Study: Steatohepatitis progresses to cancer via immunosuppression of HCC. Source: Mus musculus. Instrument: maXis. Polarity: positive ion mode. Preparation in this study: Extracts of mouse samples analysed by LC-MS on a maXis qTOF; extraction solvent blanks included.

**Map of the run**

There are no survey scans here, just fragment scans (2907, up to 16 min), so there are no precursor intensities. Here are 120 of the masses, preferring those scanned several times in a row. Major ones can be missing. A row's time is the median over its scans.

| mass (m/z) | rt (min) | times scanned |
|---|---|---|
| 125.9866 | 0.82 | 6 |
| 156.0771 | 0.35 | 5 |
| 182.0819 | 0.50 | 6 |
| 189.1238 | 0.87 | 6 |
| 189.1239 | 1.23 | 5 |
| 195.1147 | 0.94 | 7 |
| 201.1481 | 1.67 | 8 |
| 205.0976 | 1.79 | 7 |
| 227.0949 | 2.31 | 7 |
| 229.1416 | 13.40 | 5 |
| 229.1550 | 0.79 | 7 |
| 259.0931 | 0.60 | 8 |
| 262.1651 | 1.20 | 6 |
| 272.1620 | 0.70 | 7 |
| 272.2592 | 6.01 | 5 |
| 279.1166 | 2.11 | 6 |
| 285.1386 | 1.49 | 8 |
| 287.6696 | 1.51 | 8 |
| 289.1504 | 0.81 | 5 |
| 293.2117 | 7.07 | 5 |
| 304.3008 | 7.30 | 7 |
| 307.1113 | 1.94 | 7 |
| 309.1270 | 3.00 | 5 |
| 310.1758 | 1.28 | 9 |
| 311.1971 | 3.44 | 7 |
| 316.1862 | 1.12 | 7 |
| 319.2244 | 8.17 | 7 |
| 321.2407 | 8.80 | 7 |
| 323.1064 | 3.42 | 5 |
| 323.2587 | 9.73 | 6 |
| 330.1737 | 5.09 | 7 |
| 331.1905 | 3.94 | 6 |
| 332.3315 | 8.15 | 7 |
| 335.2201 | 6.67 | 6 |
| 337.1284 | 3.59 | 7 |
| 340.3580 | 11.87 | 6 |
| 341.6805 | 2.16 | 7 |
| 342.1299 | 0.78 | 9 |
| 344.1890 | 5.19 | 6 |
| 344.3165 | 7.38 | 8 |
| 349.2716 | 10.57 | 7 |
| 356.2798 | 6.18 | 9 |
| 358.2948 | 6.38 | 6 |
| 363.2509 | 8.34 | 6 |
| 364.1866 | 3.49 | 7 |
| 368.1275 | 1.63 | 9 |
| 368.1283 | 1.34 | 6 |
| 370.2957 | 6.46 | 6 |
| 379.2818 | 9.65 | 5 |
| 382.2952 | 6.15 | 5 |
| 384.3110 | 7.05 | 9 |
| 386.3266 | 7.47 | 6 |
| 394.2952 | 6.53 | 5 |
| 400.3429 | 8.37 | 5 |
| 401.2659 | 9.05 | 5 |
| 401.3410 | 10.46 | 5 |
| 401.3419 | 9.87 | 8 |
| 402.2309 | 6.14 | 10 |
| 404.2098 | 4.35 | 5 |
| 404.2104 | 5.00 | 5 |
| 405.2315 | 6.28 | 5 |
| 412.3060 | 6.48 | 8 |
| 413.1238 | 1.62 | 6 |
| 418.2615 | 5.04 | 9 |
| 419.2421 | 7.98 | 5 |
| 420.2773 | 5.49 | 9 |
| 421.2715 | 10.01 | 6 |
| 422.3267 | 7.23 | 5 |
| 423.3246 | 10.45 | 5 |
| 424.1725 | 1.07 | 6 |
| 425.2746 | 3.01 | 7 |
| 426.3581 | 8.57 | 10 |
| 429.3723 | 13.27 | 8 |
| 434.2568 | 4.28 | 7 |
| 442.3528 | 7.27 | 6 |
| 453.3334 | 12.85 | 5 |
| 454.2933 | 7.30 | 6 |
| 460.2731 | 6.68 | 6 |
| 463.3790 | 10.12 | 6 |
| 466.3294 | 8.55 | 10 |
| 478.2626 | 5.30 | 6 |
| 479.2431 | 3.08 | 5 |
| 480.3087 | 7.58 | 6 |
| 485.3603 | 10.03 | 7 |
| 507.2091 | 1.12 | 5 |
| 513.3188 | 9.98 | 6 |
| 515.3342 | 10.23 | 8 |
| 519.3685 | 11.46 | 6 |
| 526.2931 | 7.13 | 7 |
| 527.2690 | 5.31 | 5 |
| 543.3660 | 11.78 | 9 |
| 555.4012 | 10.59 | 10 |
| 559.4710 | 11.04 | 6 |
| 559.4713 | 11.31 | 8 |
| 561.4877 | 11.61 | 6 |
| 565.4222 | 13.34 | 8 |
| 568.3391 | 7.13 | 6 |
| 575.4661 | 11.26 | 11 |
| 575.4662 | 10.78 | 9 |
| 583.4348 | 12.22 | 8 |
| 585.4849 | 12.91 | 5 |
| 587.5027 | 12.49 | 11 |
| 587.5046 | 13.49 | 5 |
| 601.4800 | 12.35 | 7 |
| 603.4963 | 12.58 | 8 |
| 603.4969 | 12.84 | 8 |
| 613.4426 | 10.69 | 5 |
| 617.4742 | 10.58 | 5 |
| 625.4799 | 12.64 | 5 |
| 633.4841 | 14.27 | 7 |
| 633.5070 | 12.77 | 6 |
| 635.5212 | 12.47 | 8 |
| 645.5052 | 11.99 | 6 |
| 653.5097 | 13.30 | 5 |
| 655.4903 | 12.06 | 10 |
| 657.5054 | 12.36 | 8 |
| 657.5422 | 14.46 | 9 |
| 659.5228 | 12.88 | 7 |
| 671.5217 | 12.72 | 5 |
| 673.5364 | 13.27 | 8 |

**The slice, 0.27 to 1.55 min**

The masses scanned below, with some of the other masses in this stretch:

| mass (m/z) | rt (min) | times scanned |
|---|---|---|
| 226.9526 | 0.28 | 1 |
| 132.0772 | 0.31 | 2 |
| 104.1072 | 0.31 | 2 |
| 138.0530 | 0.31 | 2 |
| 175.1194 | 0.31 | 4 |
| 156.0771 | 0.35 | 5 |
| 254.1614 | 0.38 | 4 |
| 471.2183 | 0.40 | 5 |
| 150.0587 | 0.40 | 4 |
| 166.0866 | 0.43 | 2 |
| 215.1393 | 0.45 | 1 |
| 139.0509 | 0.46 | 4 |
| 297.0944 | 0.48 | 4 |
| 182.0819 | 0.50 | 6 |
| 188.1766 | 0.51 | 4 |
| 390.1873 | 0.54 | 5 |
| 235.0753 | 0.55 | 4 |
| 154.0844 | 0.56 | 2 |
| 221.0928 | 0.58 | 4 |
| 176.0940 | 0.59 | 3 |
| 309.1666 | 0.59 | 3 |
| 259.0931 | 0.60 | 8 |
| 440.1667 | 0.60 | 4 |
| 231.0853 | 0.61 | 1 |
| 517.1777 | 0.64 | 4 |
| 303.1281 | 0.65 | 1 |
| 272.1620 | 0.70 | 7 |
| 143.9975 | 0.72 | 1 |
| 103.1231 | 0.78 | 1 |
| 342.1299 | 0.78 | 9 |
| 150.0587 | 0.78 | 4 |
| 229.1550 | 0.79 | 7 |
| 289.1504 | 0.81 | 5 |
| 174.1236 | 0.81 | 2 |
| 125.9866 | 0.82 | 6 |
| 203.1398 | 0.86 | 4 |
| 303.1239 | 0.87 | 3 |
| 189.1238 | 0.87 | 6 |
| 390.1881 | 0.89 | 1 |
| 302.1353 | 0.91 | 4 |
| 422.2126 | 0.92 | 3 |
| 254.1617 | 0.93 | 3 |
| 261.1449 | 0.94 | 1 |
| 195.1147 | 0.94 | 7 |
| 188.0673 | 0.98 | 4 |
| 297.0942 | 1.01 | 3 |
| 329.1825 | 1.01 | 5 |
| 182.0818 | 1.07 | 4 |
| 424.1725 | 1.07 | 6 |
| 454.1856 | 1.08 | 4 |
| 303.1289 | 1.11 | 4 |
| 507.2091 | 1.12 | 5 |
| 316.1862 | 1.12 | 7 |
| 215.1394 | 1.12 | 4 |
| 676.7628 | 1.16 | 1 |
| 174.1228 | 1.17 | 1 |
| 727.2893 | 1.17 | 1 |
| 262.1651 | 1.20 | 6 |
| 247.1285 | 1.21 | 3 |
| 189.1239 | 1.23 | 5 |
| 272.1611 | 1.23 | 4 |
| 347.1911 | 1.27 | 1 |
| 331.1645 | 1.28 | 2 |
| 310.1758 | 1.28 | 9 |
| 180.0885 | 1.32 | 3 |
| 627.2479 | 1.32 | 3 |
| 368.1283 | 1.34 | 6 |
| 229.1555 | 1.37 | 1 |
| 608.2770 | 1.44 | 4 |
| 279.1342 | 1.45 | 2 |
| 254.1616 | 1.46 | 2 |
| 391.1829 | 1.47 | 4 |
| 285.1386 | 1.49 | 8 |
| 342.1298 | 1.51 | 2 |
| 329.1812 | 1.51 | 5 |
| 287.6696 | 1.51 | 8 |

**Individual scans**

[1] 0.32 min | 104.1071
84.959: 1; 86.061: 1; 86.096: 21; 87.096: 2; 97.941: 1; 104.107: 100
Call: The ion is C5H14NO+. Estimated probability 1.00.
Fragment ions: 86.096 C5H12N+ (loss of H2O); 104.107 C5H14NO+ (precursor)

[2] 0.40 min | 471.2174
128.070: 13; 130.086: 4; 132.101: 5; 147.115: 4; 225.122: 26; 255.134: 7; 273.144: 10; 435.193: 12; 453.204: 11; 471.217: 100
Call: The ion is C18H35N2O12+. Estimated probability 0.98.
Fragment ions: 128.070 C6H10NO2+; 130.086 C6H12NO2+; 132.101 C6H14NO2+; 147.115 C11H15+; 225.122 C11H17N2O3+; 255.134 C12H19N2O4+; 273.144 C12H21N2O5+; 435.193 C18H31N2O10+ (loss of 2 H2O); 453.204 C18H33N2O11+ (loss of H2O); 471.217 C18H35N2O12+ (precursor)

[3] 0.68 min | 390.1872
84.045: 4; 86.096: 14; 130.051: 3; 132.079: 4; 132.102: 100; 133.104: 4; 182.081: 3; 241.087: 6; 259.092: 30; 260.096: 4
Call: C16H28N3O8+; most likely C16H27N3O8 as [M+H]+. No structure assigned. Estimated probability 0.97.
Possible structures for C16H27N3O8 [M+H]+ (probability): 0.30 Glu-Glu-Ile, CCC(C)C(NC(=O)C(CCC(=O)O)NC(=O)C(N)CCC(=O)O)C(=O)O; 0.10 Glu-Glu-Leu, CC(C)CC(NC(=O)C(CCC(=O)O)NC(=O)C(N)CCC(=O)O)C(=O)O; 0.03 Glu-Ile-Glu, CCC(C)C(NC(=O)C(N)CCC(=O)O)C(=O)NC(CCC(=O)O)C(=O)O; 0.57 other
Fragment ions: 84.045 C4H6NO+; 86.096 C5H12N+; 132.102 C6H14NO2+; 241.087 C15H13O3+; 259.092 C10H15N2O6+

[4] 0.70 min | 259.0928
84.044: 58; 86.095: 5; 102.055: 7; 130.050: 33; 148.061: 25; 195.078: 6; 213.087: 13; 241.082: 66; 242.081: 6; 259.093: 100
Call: The ion is C10H15N2O6+. Estimated probability 1.00. Likely class: Carboxylic acids and derivatives.
Fragment ions: 84.044 C4H6NO+; 86.095 C5H12N+; 102.055 C4H8NO2+; 130.050 C5H8NO3+; 148.061 C5H10NO4+; 195.078 C9H11N2O3+ (loss of CH2O2 + H2O); 213.087 C9H13N2O4+ (loss of CH2O2); 241.082 C10H13N2O5+ (loss of H2O); 259.093 C10H15N2O6+ (precursor)

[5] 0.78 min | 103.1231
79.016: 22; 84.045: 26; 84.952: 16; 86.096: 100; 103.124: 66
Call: C5H15N2+; most likely C5H14N2 as [M+H]+. No structure assigned. Estimated probability 0.98. Likely class: Organonitrogen compounds.
Possible structures for C5H14N2 [M+H]+ (probability): 0.35 Dimethylaminopropylamine, CN(C)CCCN; 0.09 Cadaverine, NCCCCCN; 0.07 N-Isopropylethylenediamine, CC(C)NCCN; 0.49 other
Fragment ions: 86.096 C5H12N+ (loss of NH3); 103.124 C5H15N2+ (precursor)

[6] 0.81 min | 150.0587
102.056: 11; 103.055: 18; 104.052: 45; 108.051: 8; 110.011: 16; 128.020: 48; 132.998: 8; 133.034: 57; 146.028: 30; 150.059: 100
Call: The ion is C5H12NO2S+. This scan alone may not settle the call.

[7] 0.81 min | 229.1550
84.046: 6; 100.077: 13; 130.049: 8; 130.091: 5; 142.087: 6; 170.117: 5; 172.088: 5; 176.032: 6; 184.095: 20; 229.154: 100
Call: Tentative composition C11H21N2O3+. The call may need more than this one scan.

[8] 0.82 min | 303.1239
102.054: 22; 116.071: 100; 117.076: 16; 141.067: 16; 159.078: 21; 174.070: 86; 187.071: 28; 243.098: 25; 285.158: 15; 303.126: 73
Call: Low-mass fragments fit 116.071 C5H10NO2+, 102.054 C4H8NO2+.

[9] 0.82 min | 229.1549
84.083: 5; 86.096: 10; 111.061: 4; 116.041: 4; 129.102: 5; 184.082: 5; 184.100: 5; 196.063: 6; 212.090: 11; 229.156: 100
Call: Tentative composition C11H21N2O3+. This scan alone may not settle the call.

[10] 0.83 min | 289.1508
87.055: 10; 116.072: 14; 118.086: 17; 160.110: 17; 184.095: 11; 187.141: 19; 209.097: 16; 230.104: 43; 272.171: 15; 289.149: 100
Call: C11H21N4O5+; most likely C11H20N4O5 as [M+H]+. No structure assigned. This scan alone may not settle the call. Estimated probability 0.76.
Fragment ions: 87.055 C3H7N2O+; 118.086 C5H12NO2+; 230.104 C10H16NO5+ (loss of CH5N3); 289.149 C11H21N4O5+ (precursor)

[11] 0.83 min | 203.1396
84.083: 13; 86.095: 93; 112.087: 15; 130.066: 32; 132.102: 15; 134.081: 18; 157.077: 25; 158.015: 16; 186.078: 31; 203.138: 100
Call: The ion is C9H19N2O3+. This scan alone may not settle the call.

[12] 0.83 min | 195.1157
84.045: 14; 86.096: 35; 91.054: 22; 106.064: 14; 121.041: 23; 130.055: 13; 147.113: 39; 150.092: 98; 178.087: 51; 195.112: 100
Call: Neutral losses: CH4S to 147.113. Low-mass fragments fit 91.054 C7H7+, 86.096 C5H12N+, 84.045 C4H6NO+.

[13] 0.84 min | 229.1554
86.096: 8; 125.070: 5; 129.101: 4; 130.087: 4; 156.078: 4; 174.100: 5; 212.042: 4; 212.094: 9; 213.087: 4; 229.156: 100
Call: Tentative composition C11H21N2O3+. This scan alone may not settle the call.

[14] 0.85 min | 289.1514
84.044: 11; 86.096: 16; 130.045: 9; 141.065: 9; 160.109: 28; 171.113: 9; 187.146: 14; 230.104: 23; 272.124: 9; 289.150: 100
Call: C11H21N4O5+; most likely C11H20N4O5 as [M+H]+. No structure assigned. This scan alone may not settle the call. Estimated probability 0.83.
Fragment ions: 84.044 C4H6NO+; 86.096 C5H12N+; 141.065 C6H9N2O2+; 171.113 C8H15N2O2+; 230.104 C10H16NO5+ (loss of CH5N3); 272.124 C11H18N3O5+ (loss of NH3); 289.150 C11H21N4O5+ (precursor)

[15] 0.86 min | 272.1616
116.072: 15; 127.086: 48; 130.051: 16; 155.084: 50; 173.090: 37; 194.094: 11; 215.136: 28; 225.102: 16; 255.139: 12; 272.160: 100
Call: Unassigned.

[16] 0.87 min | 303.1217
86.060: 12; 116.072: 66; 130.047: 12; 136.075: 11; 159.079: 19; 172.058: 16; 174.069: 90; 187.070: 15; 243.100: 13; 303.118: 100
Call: Neutral losses: C2H4O2 to 243.100. Low-mass fragments fit 116.072 C5H10NO2+, 86.060 C4H8NO+.

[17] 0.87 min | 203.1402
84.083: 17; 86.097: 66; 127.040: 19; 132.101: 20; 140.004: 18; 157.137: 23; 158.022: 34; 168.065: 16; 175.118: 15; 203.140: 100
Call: Tentative composition C9H19N2O3+.

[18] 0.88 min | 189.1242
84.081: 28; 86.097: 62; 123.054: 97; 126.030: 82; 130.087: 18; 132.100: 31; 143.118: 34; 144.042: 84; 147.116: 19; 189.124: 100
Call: C8H17N2O3+; most likely C8H16N2O3 as [M+H]+. No structure assigned. Estimated probability 0.89. Likely class: Carboxylic acids and derivatives.
Fragment ions: 84.081 C5H10N+; 86.097 C5H12N+; 123.054 C6H7N2O+; 130.087 C6H12NO2+ (loss of C2H5NO); 132.100 C6H14NO2+ (loss of C2H3NO); 143.118 C7H15N2O+ (loss of CH2O2); 189.124 C8H17N2O3+ (precursor)

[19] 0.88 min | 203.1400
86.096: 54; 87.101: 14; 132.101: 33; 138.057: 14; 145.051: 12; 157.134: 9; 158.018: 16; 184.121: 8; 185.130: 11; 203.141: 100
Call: C9H19N2O3+; most likely C9H18N2O3 as [M+H]+. No structure assigned.

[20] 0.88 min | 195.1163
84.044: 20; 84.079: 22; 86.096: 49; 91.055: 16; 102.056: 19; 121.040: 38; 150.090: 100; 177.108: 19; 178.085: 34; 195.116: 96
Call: Low-mass fragments fit 102.056 C4H8NO2+, 86.096 C5H12N+.

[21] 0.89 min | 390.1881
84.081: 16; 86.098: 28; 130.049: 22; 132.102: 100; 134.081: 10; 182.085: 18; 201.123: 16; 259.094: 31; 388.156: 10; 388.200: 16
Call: Tentative composition C16H28N3O8+. The call may need more than this one scan. Estimated probability 0.53.
Fragment ions: 84.081 C5H10N+; 86.098 C5H12N+; 130.049 C5H8NO3+; 132.102 C6H14NO2+; 134.081 C5H12NO3+; 201.123 C9H17N2O3+

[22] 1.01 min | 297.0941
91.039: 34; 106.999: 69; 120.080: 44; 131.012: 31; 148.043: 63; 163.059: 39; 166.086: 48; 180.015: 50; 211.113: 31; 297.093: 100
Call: Ranked ion formulas (unconfirmed): C10H21N2O4S2+, score 0.13.

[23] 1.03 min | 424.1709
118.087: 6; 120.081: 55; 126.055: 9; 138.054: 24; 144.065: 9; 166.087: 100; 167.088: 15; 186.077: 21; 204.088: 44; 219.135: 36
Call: Tentatively Glu-Glu-Phe, NC(CCC(=O)O)C(=O)NC(CCC(=O)O)C(=O)NC(Cc1ccccc1)C(=O)O or a related isomer (C19H25N3O8, [M+H]+). This scan alone may not settle the call. Estimated probability 0.51.
Possible structures for C19H25N3O8 [M+H]+ (probability): 0.15 Glu-Glu-Phe, NC(CCC(=O)O)C(=O)NC(CCC(=O)O)C(=O)NC(Cc1ccccc1)C(=O)O; 0.85 other
Fragment ions: 118.087 C5H12NO2+; 120.081 C8H10N+; 126.055 C6H8NO2+; 138.054 C7H8NO2+; 144.065 C6H10NO3+; 166.087 C9H12NO2+; 186.077 C8H12NO4+; 204.088 C8H14NO5+; 219.135 C9H19N2O4+

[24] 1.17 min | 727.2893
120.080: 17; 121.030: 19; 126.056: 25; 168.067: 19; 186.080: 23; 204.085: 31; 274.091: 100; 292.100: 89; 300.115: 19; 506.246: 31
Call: Unknown.

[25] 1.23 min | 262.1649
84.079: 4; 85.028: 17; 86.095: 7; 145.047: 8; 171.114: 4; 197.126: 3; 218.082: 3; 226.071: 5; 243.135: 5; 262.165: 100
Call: acylcarnitine; CAR 5:0;O; C12H23NO5; [M+H]+.
Fragment ions: 84.079 C5H10N+; 85.028 C4H5O2+; 86.095 C5H12N+; 262.165 C12H24NO5+ (precursor)

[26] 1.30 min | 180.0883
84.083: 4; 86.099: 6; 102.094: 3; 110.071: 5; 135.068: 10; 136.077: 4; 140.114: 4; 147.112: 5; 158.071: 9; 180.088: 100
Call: Tentative composition C7H10N5O+. The call may need more than this one scan.

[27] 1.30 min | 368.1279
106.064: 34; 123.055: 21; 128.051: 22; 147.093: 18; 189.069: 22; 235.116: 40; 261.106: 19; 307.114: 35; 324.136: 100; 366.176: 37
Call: Tentative composition C16H22N3O5S+. The call may need more than this one scan. Estimated probability 0.68.
Possible structures for C16H21N3O5S [M+H]+ (probability): 0.33 CC1(C)SC(C(NC(=O)C(N)c2ccccc2)C(=O)O)NC1C(=O)O; 0.67 other
Fragment ions: 106.064 C7H8N+; 123.055 C6H7N2O+; 128.051 C9H6N+; 147.093 C9H11N2+; 235.116 C14H19OS+; 261.106 C14H17N2OS+; 324.136 C15H22N3O3S+ (loss of CO2)

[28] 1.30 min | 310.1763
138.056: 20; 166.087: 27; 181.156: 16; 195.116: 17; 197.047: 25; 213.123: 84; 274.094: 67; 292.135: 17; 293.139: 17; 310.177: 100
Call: Tentative composition C15H24N3O4+. This scan alone may not settle the call.

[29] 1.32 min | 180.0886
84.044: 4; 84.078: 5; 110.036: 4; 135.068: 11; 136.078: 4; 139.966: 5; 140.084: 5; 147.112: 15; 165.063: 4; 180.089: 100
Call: Neutral losses: CH3NO to 135.068.

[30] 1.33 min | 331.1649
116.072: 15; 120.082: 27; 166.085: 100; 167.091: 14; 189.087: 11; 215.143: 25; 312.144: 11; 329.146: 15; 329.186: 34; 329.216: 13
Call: The ion is C18H23N2O4+. This scan alone may not settle the call. Estimated probability 0.95.
Fragment ions: 120.082 C8H10N+; 166.085 C9H12NO2+; 189.087 C7H13N2O4+; 215.143 C15H19O+

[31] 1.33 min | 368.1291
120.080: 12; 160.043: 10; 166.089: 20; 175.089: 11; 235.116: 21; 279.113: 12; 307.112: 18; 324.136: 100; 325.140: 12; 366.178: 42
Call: Tentative composition C16H22N3O5S+. The call may need more than this one scan. Estimated probability 0.61.
Possible structures for C16H21N3O5S [M+H]+ (probability): 0.26 CC1(C)SC(C(NC(=O)C(N)c2ccccc2)C(=O)O)NC1C(=O)O; 0.74 other
Fragment ions: 120.080 C8H10N+; 160.043 C6H10NO2S+; 166.089 C6H16NO2S+; 175.089 C7H15N2OS+; 235.116 C14H19OS+; 307.112 C15H19N2O3S+ (loss of CH3NO2); 324.136 C15H22N3O3S+ (loss of CO2)

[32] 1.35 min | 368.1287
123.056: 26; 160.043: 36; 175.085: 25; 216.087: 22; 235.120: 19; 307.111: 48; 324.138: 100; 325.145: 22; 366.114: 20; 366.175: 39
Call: C16H22N3O5S+; most likely C16H21N3O5S as [M+H]+. No structure assigned. Estimated probability 0.84. Likely class: Carboxylic acids and derivatives. This scan alone may not settle the call.
Possible structures for C16H21N3O5S [M+H]+ (probability): 0.30 CC1(C)SC(C(NC(=O)C(N)c2ccccc2)C(=O)O)NC1C(=O)O; 0.07 CC(C)(S)C(NC=C(NC(=O)C(N)c1ccccc1)C(=O)O)C(=O)O; 0.03 CC1(C)SC(C(NC(=O)C(N)c2ccccc2)C2OO2)NC1C(=O)O; 0.60 other
Fragment ions: 123.056 C6H7N2O+; 160.043 C6H10NO2S+; 175.085 C10H11N2O+; 216.087 C9H14NO5+; 307.111 C15H19N2O3S+ (loss of CH3NO2); 324.138 C15H22N3O3S+ (loss of CO2)

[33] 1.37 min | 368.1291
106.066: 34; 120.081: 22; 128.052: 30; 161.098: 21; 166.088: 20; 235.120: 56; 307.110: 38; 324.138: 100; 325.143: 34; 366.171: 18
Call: C16H22N3O5S+; most likely C16H21N3O5S as [M+H]+. No structure assigned. Estimated probability 0.81. Likely class: Carboxylic acids and derivatives. This scan alone may not settle the call.
Possible structures for C16H21N3O5S [M+H]+ (probability): 0.30 CC1(C)SC(C(NC(=O)C(N)c2ccccc2)C(=O)O)NC1C(=O)O; 0.07 CC(C)(S)C(NC=C(NC(=O)C(N)c1ccccc1)C(=O)O)C(=O)O; 0.03 CC1(C)SC(C(NC(=O)C(N)c2ccccc2)C2OO2)NC1C(=O)O; 0.60 other
Fragment ions: 106.066 C7H8N+; 120.081 C8H10N+; 128.052 C6H10NS+; 166.088 C6H16NO2S+; 307.110 C15H19N2O3S+ (loss of CH3NO2); 324.138 C15H22N3O3S+ (loss of CO2)

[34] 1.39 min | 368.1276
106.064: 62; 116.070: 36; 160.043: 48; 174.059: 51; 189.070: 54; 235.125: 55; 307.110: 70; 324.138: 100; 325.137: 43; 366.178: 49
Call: C16H22N3O5S+; most likely C16H21N3O5S as [M+H]+. No structure assigned. This scan alone may not settle the call. Estimated probability 0.86.
Possible structures for C16H21N3O5S [M+H]+ (probability): 0.30 CC1(C)SC(C(NC(=O)C(N)c2ccccc2)C(=O)O)NC1C(=O)O; 0.07 CC(C)(S)C(NC=C(NC(=O)C(N)c1ccccc1)C(=O)O)C(=O)O; 0.03 CC1(C)SC(C(NC(=O)C(N)c2ccccc2)C2OO2)NC1C(=O)O; 0.60 other
Fragment ions: 106.064 C7H8N+; 116.070 C5H10NO2+; 160.043 C6H10NO2S+; 174.059 C7H12NO2S+; 235.125 C13H19N2S+; 307.110 C15H19N2O3S+ (loss of CH3NO2); 324.138 C15H22N3O3S+ (loss of CO2)

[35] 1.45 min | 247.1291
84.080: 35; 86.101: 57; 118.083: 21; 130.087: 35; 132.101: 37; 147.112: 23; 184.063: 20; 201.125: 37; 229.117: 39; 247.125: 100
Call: Neutral losses: H2O to 229.117, CH2O2 to 201.125. Low-mass fragments fit 84.080 C5H10N+.

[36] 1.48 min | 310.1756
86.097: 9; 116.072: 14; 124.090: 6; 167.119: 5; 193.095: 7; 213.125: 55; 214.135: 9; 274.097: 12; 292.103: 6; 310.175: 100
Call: C15H24N3O4+; most likely C15H23N3O4 as [M+H]+. No structure assigned. This scan alone may not settle the call. Estimated probability 0.71.
Possible structures for C15H23N3O4 [M+H]+ (probability): 0.25 Pro-Pro-Pro, O=C(O)C1CCCN1C(=O)C1CCCN1C(=O)C1CCCN1; 0.05 CC(O)C1C(=O)N2CCCC2C(=O)N2CCCC2C(=O)N1C (in silico); 0.70 other
Fragment ions: 86.097 C5H12N+; 116.072 C5H10NO2+; 167.119 C9H15N2O+; 193.095 C10H13N2O2+; 213.125 C10H17N2O3+ (loss of C5H7NO); 214.135 C13H16N3+; 310.175 C15H24N3O4+ (precursor)

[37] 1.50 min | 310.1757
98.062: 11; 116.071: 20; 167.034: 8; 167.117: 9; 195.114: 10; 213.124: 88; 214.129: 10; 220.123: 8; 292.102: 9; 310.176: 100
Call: C15H24N3O4+; most likely C15H23N3O4 as [M+H]+. No structure assigned. This scan alone may not settle the call. Estimated probability 0.76.
Possible structures for C15H23N3O4 [M+H]+ (probability): 0.15 Pro-Pro-Pro, O=C(O)C1CCCN1C(=O)C1CCCN1C(=O)C1CCCN1; 0.04 CC(O)C1C(=O)N2CCCC2C(=O)N2CCCC2C(=O)N1C (in silico); 0.81 other
Fragment ions: 98.062 C5H8NO+; 116.071 C5H10NO2+; 167.034 C8H7O4+; 167.117 C9H15N2O+; 195.114 C10H15N2O2+; 213.124 C10H17N2O3+ (loss of C5H7NO); 310.176 C15H24N3O4+ (precursor)

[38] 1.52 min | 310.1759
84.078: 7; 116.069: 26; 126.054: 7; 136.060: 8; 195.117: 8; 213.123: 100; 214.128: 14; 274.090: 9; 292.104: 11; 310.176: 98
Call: C15H24N3O4+; most likely C15H23N3O4 as [M+H]+. No structure assigned. This scan alone may not settle the call. Estimated probability 0.75.
Possible structures for C15H23N3O4 [M+H]+ (probability): 0.15 Pro-Pro-Pro, O=C(O)C1CCCN1C(=O)C1CCCN1C(=O)C1CCCN1; 0.04 CC(O)C1C(=O)N2CCCC2C(=O)N2CCCC2C(=O)N1C (in silico); 0.81 other
Fragment ions: 116.069 C5H10NO2+; 126.054 C6H8NO2+; 136.060 C4H10NO4+; 213.123 C10H17N2O3+ (loss of C5H7NO); 310.176 C15H24N3O4+ (precursor)

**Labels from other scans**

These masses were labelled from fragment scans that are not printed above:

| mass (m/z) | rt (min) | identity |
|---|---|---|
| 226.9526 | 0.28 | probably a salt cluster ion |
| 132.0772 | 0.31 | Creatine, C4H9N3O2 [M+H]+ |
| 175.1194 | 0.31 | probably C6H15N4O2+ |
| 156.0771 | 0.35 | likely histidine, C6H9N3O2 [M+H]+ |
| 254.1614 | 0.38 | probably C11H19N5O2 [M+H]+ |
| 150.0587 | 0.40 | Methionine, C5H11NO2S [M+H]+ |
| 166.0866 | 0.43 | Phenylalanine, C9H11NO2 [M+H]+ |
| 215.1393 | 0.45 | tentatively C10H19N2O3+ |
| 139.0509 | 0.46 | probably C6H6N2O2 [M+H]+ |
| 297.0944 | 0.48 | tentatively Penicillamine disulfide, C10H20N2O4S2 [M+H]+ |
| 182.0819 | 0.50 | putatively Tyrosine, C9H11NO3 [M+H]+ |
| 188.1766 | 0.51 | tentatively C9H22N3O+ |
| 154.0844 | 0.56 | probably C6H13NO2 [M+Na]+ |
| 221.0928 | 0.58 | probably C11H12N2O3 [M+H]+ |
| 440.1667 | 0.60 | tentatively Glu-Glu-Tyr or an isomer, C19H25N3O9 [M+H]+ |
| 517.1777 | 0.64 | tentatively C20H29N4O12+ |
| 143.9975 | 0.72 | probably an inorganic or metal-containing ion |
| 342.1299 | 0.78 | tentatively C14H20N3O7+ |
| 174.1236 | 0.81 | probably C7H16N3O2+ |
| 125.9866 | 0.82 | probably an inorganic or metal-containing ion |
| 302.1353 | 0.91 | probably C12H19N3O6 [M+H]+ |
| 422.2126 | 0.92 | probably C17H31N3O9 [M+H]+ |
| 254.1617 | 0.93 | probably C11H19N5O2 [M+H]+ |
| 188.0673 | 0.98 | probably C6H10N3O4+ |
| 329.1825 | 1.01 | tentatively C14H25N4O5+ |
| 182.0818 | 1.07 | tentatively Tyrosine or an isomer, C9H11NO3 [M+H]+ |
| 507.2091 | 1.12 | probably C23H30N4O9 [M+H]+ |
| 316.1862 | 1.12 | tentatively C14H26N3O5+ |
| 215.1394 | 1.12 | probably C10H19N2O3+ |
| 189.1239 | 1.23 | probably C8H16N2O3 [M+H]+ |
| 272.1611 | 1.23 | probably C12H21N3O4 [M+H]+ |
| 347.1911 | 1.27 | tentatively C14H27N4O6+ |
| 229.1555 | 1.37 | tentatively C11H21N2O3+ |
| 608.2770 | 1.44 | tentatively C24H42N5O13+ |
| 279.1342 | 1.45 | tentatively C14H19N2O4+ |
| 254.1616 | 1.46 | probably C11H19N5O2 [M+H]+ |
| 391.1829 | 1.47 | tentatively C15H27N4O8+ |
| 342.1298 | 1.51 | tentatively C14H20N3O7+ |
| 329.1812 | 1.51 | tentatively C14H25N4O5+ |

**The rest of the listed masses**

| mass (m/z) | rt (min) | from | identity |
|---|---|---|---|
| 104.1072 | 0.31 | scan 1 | C5H14NO+ |
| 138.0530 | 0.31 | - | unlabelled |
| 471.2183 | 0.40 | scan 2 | C18H35N2O12+ |
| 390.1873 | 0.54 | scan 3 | probably C16H27N3O8 [M+H]+ |
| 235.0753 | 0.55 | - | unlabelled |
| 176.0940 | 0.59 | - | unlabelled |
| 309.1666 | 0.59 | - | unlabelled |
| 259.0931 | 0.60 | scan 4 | C10H15N2O6+ |
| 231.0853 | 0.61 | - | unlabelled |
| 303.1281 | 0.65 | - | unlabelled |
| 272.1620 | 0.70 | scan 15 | unlabelled |
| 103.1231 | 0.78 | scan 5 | probably C5H14N2 [M+H]+ |
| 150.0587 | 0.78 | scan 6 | probably C5H12NO2S+ |
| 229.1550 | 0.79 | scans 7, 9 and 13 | tentatively C11H21N2O3+ |
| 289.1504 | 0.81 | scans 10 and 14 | probably C11H20N4O5 [M+H]+ |
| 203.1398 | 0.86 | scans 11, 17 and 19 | probably C9H18N2O3 [M+H]+ |
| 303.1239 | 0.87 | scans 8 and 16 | unlabelled |
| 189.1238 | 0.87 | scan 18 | probably C8H16N2O3 [M+H]+ |
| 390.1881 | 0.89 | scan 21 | tentatively C16H28N3O8+ |
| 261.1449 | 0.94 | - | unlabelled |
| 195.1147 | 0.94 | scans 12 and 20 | unlabelled |
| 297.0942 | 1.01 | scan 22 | unlabelled |
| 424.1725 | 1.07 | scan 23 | tentatively Glu-Glu-Phe or an isomer, C19H25N3O8 [M+H]+ |
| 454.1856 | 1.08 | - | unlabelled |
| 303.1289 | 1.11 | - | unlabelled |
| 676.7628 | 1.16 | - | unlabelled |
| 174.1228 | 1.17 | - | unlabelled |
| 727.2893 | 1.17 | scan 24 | unlabelled |
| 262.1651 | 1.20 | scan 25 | CAR 5:0;O, C12H23NO5 [M+H]+ |
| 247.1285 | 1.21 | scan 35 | unlabelled |
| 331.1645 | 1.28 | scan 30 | probably C18H23N2O4+ |
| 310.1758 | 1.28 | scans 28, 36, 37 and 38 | probably C15H23N3O4 [M+H]+ |
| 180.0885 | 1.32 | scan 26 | tentatively C7H10N5O+ |
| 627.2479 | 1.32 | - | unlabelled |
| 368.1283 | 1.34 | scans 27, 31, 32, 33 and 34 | probably C16H21N3O5S [M+H]+ |
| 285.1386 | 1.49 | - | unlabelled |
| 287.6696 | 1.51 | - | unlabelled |